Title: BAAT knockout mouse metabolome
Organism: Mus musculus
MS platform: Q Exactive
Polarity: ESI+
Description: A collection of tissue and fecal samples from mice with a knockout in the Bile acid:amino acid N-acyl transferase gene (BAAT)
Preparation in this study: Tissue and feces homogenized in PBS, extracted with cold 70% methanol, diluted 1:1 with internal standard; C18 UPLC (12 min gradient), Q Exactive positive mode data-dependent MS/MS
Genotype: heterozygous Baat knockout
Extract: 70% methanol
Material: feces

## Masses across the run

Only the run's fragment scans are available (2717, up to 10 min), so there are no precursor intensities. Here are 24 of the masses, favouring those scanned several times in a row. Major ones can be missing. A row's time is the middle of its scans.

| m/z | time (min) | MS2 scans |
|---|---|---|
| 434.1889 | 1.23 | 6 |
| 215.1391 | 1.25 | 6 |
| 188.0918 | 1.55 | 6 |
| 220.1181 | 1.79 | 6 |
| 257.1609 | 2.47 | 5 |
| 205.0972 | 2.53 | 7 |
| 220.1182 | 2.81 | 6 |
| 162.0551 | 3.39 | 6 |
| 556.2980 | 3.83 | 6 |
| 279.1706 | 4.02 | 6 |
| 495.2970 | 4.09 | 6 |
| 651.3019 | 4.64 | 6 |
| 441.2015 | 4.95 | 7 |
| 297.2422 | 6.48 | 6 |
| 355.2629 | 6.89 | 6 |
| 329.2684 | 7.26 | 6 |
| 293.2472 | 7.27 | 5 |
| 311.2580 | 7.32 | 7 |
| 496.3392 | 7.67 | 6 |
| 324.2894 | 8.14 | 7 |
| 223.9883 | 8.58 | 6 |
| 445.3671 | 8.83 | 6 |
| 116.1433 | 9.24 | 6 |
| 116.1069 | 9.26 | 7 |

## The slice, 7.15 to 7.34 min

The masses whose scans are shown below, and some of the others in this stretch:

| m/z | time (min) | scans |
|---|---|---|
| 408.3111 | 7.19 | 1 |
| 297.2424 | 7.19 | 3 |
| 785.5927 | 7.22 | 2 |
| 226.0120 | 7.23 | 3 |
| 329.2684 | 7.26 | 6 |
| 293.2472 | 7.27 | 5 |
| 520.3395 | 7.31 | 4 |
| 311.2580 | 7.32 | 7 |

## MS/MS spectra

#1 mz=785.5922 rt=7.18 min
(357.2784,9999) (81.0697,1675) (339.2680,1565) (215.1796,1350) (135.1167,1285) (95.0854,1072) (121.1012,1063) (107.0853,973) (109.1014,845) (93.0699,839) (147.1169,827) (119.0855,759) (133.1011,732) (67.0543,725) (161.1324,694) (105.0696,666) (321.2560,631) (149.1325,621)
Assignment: The ion is C48H81O8+.
Peak formulas, by exact mass:
- 67.0543 = C5H7+
- 81.0697 = C6H9+
- 93.0699 = C7H9+
- 95.0854 = C7H11+
- 105.0696 = C8H9+
- 107.0853 = C8H11+
- 109.1014 = C8H13+
- 119.0855 = C9H11+
- 121.1012 = C9H13+
- 133.1011 = C10H13+
- 135.1167 = C10H15+
- 147.1169 = C11H15+
- 149.1325 = C11H17+
- 161.1324 = C12H17+
- 215.1796 = C16H23+
- 339.2680 = C24H35O+
- 357.2784 = C24H37O2+
Candidates for C24H40O4 [2M+H]+, with the chance of each:
- 0.23 Deoxycholic acid, CC(CCC(=O)O)C1CCC2C3CCC4CC(O)CCC4(C)C3CC(O)C12C
- 0.77 none of these

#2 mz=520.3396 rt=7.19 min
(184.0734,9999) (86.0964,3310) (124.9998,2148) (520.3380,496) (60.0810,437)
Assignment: LPC 18:2, C26H50NO7P, [M+H]+ (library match). Compound class: lysophosphatidylcholine.
Peak formulas, by exact mass:
- 86.0964 = C5H12N+
- 124.9998 = C2H6O4P+
- 184.0734 = C5H15NO4P+
- 520.3380 = precursor

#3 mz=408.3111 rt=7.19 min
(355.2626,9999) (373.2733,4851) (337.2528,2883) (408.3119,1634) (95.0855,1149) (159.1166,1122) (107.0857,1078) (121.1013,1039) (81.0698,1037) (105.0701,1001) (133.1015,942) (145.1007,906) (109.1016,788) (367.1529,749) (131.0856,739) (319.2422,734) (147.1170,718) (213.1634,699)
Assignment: The ion is C24H42NO4+. Likely class: Steroids and steroid derivatives.
Peak formulas, by exact mass:
- 81.0698 = C6H9+
- 95.0855 = C7H11+
- 105.0701 = C8H9+
- 107.0857 = C8H11+
- 109.1016 = C8H13+
- 121.1013 = C9H13+
- 131.0856 = C10H11+
- 133.1015 = C10H13+
- 145.1007 = C11H13+
- 147.1170 = C11H15+
- 159.1166 = C12H15+
- 213.1634 = C16H21+
- 319.2422 = C24H31+
- 337.2528 = C24H33O+
- 355.2626 = C24H35O2+ loss of 2 H2O + NH3
- 373.2733 = C24H37O3+ loss of H2O + NH3
- 408.3119 = precursor

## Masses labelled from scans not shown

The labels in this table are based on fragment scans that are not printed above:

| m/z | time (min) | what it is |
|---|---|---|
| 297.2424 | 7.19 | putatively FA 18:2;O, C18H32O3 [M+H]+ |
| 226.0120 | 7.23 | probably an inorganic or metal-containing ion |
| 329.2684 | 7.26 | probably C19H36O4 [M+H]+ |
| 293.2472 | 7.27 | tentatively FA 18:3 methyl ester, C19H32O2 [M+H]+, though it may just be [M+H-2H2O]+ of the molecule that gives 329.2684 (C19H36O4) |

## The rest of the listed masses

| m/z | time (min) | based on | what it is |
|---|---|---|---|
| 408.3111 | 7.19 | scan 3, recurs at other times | C24H42NO4+ (perhaps background, or a peak's tail) |
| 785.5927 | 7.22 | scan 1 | C48H81O8+ |
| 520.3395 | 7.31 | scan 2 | putatively LPC 18:2, C26H50NO7P [M+H]+ |
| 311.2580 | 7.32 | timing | probably [M+H-H2O]+ of the molecule that gives 329.2684 (C19H36O4) |

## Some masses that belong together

- At 7.26 min, 2 masses probably come from one molecule, C19H36O4: 329.2684 [M+H]+ and 311.2580 [M+H-H2O]+.